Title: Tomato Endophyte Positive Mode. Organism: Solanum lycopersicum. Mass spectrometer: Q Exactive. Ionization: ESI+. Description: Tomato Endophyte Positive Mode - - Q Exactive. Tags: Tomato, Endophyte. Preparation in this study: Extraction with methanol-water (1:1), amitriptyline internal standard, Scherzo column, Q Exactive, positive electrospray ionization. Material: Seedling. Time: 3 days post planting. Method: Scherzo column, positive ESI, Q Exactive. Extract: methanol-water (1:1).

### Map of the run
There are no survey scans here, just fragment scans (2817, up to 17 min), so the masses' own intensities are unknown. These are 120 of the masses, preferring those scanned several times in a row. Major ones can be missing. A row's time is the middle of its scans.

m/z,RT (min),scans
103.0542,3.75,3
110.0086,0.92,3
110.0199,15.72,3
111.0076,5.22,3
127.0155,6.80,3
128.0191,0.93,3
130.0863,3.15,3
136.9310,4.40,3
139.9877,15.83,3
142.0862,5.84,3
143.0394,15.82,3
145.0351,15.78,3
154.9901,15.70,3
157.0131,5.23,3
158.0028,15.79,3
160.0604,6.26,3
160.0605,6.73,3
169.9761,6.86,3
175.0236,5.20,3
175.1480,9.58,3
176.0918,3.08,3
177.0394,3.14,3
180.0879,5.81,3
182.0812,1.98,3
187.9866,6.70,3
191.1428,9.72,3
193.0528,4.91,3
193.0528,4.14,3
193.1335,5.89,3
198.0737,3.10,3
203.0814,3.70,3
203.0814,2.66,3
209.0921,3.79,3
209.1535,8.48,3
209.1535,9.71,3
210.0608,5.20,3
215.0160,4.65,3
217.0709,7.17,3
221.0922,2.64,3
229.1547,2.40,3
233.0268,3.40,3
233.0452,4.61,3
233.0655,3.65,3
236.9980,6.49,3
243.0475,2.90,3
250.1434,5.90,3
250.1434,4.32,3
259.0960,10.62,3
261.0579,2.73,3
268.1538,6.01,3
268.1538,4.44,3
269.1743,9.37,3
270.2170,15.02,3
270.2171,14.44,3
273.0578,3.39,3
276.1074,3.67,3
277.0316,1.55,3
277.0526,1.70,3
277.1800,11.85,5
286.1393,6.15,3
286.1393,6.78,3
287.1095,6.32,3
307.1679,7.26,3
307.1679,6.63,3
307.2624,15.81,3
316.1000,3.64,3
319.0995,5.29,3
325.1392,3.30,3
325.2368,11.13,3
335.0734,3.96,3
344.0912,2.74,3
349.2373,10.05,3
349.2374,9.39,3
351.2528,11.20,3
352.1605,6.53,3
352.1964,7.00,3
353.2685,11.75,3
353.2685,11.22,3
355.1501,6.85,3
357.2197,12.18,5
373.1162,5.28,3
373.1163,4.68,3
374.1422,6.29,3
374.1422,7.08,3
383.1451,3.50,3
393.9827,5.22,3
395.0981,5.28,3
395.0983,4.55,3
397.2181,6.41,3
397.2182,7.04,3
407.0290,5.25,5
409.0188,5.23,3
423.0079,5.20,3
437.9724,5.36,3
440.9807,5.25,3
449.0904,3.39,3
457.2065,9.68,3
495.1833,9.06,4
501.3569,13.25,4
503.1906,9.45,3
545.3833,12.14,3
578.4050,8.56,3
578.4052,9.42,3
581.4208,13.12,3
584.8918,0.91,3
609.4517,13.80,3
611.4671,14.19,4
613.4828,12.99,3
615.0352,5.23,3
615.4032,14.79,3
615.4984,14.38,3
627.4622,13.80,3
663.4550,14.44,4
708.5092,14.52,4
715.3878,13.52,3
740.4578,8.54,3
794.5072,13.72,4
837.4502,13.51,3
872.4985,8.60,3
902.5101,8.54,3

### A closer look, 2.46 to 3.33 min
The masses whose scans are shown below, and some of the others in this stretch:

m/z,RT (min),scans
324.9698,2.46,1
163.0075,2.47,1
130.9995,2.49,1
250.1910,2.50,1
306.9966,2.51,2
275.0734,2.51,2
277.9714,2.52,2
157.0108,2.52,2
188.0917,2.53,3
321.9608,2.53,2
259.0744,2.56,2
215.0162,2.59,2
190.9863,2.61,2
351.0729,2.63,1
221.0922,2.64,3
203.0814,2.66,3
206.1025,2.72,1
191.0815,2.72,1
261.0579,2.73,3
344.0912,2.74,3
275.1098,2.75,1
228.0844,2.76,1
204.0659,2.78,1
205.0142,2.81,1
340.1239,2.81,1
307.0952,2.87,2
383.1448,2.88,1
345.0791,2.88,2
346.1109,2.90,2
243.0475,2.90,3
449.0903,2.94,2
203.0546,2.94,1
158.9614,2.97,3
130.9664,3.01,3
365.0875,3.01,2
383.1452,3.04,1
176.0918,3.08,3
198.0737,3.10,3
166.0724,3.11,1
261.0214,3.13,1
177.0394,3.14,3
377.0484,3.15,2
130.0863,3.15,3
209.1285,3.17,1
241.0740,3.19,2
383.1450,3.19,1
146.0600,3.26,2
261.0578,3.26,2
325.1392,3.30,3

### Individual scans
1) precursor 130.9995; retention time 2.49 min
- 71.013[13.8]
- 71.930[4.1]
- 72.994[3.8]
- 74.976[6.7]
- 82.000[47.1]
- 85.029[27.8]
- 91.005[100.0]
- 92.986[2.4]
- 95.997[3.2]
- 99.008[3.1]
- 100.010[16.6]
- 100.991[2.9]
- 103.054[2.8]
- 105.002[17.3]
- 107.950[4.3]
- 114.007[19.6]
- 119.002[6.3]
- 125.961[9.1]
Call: By mass alone: 71.013 C3H3O2+.

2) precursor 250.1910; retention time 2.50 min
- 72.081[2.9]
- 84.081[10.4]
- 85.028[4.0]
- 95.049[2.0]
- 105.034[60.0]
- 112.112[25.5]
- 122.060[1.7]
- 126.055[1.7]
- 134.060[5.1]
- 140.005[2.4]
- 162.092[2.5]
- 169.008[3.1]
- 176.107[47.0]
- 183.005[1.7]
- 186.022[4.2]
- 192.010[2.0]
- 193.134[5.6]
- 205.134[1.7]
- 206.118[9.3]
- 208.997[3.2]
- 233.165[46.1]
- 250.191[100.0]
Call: Peaks explained: 176.107 C11H14NO+, 105.034 C7H5O+. Likely N-[4-(3-aminopropylamino)butyl]benzamide, NCCCNCCCCNC(=O)c1ccccc1 (C14H23N3O, [M+H]+). Confidence 0.74. Likely class: Benzene and substituted derivatives.
Chance of each structure for C14H23N3O [M+H]+: 0.74 N-[4-(3-aminopropylamino)butyl]benzamide, NCCCNCCCCNC(=O)c1ccccc1; 0.26 none of these

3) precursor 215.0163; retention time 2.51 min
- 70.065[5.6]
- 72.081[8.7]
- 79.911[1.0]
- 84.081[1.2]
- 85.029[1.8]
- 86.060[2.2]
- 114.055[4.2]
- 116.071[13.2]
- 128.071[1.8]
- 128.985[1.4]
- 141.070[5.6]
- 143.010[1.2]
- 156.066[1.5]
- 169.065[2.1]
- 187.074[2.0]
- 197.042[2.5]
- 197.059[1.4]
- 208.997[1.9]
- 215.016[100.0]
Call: Likely inorganic or metal-containing ion. A better scan would help confirm this. Confidence 0.78.

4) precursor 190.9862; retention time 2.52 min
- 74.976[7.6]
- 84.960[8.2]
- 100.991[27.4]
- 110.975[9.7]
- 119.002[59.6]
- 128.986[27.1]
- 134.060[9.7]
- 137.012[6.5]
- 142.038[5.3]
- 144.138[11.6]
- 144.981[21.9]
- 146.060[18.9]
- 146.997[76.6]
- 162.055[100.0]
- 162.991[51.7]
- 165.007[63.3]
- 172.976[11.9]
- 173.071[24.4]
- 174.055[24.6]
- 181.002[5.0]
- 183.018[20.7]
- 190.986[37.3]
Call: Reads as calcium adduct ion (CaC4H7O6+). A better scan would help confirm this. Confidence 0.94.

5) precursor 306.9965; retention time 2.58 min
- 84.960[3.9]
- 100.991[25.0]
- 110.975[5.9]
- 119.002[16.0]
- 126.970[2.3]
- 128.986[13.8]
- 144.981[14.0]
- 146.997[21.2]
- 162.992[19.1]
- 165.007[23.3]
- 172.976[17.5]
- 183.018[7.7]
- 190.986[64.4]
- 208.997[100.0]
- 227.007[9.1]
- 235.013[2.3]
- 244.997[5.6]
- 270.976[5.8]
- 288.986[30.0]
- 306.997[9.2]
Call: Reads as calcium adduct ion (CaC8H11O10+). Confidence 0.92.

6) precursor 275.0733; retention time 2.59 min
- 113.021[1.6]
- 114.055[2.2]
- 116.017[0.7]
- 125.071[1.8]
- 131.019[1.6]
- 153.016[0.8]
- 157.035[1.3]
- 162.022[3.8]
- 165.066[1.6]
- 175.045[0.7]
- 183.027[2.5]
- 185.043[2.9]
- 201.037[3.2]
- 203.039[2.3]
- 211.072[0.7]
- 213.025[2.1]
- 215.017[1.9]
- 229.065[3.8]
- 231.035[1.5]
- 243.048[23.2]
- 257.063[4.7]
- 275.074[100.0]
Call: Ion C9H16NaO8+, likely [M+Na]+ of C9H16O8; structure open. Confidence 0.77.

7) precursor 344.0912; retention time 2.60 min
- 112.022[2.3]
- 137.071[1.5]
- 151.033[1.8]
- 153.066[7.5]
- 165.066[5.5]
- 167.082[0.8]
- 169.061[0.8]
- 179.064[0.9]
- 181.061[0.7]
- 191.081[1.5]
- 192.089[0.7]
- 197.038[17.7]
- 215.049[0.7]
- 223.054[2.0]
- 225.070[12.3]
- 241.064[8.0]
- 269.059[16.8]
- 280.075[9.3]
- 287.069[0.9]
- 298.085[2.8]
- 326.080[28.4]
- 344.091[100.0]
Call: Ion C13H18N3O6S+, likely [M+H]+ of C13H17N3O6S; structure open. Confidence 0.72.

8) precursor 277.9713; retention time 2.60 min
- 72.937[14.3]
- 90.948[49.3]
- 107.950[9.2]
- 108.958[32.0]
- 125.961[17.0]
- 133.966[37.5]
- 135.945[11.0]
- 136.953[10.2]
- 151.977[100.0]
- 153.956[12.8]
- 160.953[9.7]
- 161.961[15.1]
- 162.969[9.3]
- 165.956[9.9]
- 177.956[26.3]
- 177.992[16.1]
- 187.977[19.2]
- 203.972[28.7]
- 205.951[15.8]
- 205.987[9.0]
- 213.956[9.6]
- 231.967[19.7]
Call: Likely inorganic or metal-containing ion. Confidence 0.80.

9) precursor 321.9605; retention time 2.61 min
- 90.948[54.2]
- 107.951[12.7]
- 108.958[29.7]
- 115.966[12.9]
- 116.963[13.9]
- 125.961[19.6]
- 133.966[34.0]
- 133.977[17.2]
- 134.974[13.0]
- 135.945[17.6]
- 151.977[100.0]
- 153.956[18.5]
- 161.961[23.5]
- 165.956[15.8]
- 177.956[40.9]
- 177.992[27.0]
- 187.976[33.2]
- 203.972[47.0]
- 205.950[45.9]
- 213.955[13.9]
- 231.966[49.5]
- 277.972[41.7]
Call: Likely inorganic or metal-containing ion. Confidence 0.80.

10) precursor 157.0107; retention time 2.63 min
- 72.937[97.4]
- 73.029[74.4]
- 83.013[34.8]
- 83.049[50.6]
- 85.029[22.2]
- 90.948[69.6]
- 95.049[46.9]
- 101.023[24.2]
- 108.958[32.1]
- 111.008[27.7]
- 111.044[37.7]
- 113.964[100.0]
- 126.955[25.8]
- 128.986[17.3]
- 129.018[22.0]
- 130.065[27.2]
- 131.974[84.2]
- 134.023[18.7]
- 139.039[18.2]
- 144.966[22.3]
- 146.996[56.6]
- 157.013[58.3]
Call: By mass alone: 101.023 C4H5O3+, 85.029 C4H5O2+, 73.029 C3H5O2+.

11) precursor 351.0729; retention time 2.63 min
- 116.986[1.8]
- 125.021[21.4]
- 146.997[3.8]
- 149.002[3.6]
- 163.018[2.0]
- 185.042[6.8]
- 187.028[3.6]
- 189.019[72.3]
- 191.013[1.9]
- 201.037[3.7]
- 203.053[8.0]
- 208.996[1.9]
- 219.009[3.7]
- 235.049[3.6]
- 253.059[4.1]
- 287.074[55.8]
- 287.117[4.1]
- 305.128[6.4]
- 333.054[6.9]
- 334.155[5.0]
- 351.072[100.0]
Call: Ion formula probably C11H20NaO9S+. Confidence 0.70.
Chance of each structure for C11H20O9S [M+Na]+: 0.11 C[S+]([O-])CCC(OC1OC(CO)C(O)C(O)C1O)C(=O)O (in silico); 0.89 none of these

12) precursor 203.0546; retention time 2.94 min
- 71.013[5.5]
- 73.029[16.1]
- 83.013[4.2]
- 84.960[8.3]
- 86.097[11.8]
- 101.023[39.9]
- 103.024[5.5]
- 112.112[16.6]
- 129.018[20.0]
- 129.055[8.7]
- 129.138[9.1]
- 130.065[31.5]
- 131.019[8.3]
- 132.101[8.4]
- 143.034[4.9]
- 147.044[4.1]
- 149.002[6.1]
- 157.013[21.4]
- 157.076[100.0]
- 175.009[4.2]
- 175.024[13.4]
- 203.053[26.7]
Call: Precursor loses C2H4 to 175.024, C2H6O to 157.013. By mass alone: 157.013 C6H5O5+, 129.055 C6H9O3+, 129.018 C5H5O4+, 101.023 C4H5O3+, 73.029 C3H5O2+.

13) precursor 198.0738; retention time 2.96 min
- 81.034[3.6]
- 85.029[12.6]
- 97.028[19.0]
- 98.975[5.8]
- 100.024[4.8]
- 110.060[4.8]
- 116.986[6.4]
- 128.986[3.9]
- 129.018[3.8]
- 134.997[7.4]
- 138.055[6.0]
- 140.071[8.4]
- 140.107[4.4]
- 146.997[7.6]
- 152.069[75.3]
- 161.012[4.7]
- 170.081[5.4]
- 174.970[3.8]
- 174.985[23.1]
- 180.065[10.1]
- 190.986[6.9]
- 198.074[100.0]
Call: Assigned ions: 152.069 C6H11NNaO2+, 97.028 C5H5O2+, 85.029 C4H5O2+. Ion C7H13NNaO4+, likely [M+Na]+ of C7H13NO4; structure open. Confidence 0.71.
Chance of each structure for C7H13NO4 [M+Na]+: 0.11 2-aminoheptanedioic acid, NC(CCCCC(=O)O)C(=O)O; 0.03 2-[[(1R)-1-carboxyethyl]amino]butanoic acid, CCC(NC(C)C(=O)O)C(=O)O; 0.86 none of these

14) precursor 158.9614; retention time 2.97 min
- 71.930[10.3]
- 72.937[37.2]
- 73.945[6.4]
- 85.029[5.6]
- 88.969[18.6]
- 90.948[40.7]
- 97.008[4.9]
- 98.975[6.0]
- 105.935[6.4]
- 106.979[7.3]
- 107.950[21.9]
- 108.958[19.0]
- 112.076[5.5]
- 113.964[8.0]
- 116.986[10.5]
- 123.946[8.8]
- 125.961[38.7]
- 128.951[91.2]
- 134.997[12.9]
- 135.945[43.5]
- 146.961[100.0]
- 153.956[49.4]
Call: Likely salt cluster ion. Confidence 0.80.

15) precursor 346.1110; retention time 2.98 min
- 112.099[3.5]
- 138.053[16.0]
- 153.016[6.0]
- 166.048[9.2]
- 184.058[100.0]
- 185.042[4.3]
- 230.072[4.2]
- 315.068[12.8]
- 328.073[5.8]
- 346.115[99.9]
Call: Formula candidates: C12H21NNaO9+, score 0.44. Precursor loses CH5N to 315.068, C6H10O5 to 184.058.

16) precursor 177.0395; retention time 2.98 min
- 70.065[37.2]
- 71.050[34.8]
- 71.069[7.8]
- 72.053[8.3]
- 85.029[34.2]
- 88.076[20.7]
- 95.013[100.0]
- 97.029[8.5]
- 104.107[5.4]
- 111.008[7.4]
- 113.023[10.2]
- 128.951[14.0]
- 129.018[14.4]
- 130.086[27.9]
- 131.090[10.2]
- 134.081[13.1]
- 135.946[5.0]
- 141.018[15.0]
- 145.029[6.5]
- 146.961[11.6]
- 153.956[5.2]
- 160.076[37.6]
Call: Precursor loses 2 H2O to 141.018, CH2O2 + H2O to 113.023. By mass alone: 129.018 C5H5O4+, 113.023 C5H5O3+, 97.029 C5H5O2+, 85.029 C4H5O2+, 71.050 C4H7O+.

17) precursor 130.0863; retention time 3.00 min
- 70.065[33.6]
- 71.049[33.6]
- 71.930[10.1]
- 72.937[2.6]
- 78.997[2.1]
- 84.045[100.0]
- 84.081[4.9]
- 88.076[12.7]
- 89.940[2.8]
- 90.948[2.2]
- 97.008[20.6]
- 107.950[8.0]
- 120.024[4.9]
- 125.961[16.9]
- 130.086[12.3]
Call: Fragment formulas: 84.045 C4H6NO+, 71.049 C4H7O+, 70.065 C4H8N+. Ion C6H12NO2+, likely [M+H]+ of C6H11NO2; structure open. Confidence 0.80.
Chance of each structure for C6H11NO2 [M+H]+: 0.15 4-Acetamidobutanal, CC(=O)NCCCC=O; 0.85 none of these

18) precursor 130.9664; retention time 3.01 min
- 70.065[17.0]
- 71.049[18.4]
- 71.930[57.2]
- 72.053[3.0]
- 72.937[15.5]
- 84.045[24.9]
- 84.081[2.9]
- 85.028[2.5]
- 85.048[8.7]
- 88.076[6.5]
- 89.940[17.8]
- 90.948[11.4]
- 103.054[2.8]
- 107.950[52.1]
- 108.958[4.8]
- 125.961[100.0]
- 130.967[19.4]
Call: Likely inorganic or metal-containing ion. Confidence 0.80.

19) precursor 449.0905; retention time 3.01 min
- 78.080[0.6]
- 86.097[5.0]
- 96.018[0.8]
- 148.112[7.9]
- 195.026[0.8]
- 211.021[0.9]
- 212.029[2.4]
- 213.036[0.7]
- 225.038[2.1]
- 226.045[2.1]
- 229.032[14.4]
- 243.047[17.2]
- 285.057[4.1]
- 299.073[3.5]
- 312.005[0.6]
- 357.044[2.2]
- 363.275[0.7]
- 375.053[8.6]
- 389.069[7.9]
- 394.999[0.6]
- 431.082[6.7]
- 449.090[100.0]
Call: Formula candidates: C22H17N4O5S+, score 0.25. Precursor loses C2H4O2 to 389.069. By mass alone: 148.112 C10H14N+, 86.097 C5H12N+.

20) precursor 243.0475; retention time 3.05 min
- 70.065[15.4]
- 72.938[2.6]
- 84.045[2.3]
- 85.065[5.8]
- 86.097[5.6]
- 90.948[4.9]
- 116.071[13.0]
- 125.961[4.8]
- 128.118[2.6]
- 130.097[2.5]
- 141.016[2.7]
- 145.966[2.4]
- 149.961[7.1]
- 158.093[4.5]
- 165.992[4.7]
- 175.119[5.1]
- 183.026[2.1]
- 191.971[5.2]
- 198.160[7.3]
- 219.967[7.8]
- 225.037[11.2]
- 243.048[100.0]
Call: Precursor loses H2O to 225.037, C2H4O2 to 183.026. By mass alone: 85.065 C5H9O+, 84.045 C4H6NO+.

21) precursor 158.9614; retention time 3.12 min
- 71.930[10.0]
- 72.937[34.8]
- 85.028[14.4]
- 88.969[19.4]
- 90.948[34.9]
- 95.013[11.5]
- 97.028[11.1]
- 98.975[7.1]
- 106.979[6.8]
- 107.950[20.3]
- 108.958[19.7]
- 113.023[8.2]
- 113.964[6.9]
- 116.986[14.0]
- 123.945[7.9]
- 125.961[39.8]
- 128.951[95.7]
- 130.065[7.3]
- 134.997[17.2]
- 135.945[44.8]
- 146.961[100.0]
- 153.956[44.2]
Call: Likely salt cluster ion. Confidence 0.80.

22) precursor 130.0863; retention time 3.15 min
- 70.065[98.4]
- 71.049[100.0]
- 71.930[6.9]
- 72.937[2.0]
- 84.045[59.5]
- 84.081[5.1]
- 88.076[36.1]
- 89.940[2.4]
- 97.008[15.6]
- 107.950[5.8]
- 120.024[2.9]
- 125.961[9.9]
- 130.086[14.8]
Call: Assigned product ions: 88.076 C4H10NO+, 84.081 C5H10N+, 84.045 C4H6NO+, 71.049 C4H7O+, 70.065 C4H8N+. Ion C6H12NO2+, likely [M+H]+ of C6H11NO2; structure open. Confidence 0.80.
Chance of each structure for C6H11NO2 [M+H]+: 0.31 4-Acetamidobutanal, CC(=O)NCCCC=O; 0.69 none of these

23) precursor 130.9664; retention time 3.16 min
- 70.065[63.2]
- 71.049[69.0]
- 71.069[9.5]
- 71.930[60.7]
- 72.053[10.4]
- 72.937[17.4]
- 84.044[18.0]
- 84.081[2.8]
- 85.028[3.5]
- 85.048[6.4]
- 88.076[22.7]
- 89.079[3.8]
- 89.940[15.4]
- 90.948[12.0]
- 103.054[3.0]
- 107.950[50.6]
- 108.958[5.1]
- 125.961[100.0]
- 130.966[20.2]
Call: Likely inorganic or metal-containing ion. Confidence 0.80.

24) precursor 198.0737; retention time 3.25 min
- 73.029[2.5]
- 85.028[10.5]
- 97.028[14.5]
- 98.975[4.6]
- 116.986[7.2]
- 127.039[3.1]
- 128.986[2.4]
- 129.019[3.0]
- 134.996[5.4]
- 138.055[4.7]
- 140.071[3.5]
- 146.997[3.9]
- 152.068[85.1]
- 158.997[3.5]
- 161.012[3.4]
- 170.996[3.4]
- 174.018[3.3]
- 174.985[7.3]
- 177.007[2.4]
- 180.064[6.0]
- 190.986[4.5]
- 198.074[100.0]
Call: Assigned product ions: 152.068 C6H11NNaO2+, 97.028 C5H5O2+. Ion C7H13NNaO4+, likely [M+Na]+ of C7H13NO4; structure open. Confidence 0.73.
Chance of each structure for C7H13NO4 [M+Na]+: 0.11 2-aminoheptanedioic acid, NC(CCCCC(=O)O)C(=O)O; 0.03 2-[[(1R)-1-carboxyethyl]amino]butanoic acid, CCC(NC(C)C(=O)O)C(=O)O; 0.86 none of these

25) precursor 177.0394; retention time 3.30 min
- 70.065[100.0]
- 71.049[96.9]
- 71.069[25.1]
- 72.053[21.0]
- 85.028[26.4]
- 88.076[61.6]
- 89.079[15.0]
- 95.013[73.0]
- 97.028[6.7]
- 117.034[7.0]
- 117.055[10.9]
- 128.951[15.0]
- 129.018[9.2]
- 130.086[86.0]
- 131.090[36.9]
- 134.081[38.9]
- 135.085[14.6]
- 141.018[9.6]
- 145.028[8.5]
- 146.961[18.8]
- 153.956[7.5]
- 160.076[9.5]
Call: By mass alone: 129.018 C5H5O4+, 117.055 C5H9O3+, 97.028 C5H5O2+, 85.028 C4H5O2+, 71.049 C4H7O+.

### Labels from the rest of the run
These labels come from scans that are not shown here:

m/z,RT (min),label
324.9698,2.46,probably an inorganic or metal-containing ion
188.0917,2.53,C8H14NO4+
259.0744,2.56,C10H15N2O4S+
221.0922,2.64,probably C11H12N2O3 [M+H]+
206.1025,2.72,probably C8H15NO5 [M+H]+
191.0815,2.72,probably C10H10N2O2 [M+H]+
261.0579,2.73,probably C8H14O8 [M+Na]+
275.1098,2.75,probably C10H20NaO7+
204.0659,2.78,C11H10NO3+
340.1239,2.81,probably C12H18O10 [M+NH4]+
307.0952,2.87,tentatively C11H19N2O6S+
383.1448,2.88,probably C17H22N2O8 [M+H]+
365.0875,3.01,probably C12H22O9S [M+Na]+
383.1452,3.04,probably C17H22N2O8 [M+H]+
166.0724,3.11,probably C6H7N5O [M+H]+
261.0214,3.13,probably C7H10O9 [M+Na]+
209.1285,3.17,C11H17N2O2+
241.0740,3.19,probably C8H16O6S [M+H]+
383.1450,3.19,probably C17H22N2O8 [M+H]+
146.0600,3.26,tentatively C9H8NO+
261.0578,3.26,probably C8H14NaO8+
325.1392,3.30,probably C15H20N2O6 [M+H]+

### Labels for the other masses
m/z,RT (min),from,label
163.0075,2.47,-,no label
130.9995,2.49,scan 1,no label
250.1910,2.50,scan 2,"likely N-[4-(3-aminopropylamino)butyl]benzamide, C14H23N3O [M+H]+"
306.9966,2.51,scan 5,probably a calcium adduct ion
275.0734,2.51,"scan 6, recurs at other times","probably C9H16O8 [M+Na]+ (perhaps background, or a peak's tail)"
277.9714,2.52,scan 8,probably an inorganic or metal-containing ion
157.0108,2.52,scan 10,no label
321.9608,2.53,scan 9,probably an inorganic or metal-containing ion
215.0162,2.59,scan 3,probably an inorganic or metal-containing ion
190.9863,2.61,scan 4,probably a calcium adduct ion
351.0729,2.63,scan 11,tentatively C11H20NaO9S+
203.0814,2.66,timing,probably [M+H-H2O]+ of the molecule that gives 221.0922 (C11H12N2O3)
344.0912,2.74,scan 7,probably C13H17N3O6S [M+H]+
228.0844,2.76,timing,probably [M+Na]+ of the molecule that gives 206.1025 (C8H15NO5)
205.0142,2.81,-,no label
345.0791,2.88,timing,probably [M+Na]+ of the molecule that gives 340.1239 (C12H18O10)
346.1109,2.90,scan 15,no label
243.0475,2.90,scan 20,no label
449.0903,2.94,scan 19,no label
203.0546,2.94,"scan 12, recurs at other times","no label (perhaps background, or a peak's tail)"
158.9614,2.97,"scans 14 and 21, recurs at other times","probably a salt cluster ion (perhaps background, or a peak's tail)"
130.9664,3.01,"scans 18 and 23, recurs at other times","probably an inorganic or metal-containing ion (perhaps background, or a peak's tail)"
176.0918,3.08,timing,probably [M+H]+ of the molecule that gives 198.0737 (C7H13NO4)
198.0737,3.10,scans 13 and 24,probably C7H13NO4 [M+Na]+
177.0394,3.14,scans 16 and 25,no label
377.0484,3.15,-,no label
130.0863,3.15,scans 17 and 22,probably C6H11NO2 [M+H]+

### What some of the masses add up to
- At 2.64 min, 2 masses probably come from one molecule, C11H12N2O3: 221.0922 [M+H]+ and 203.0814 [M+H-H2O]+.
- At 2.72 min, 2 masses probably come from one molecule, C8H15NO5: 206.1025 [M+H]+ and 228.0844 [M+Na]+.
- At 2.81 min, 2 masses probably come from one molecule, C12H18O10: 340.1239 [M+NH4]+ and 345.0791 [M+Na]+.
- At 3.10 min, 2 masses probably come from one molecule, C7H13NO4: 198.0737 [M+Na]+ and 176.0918 [M+H]+.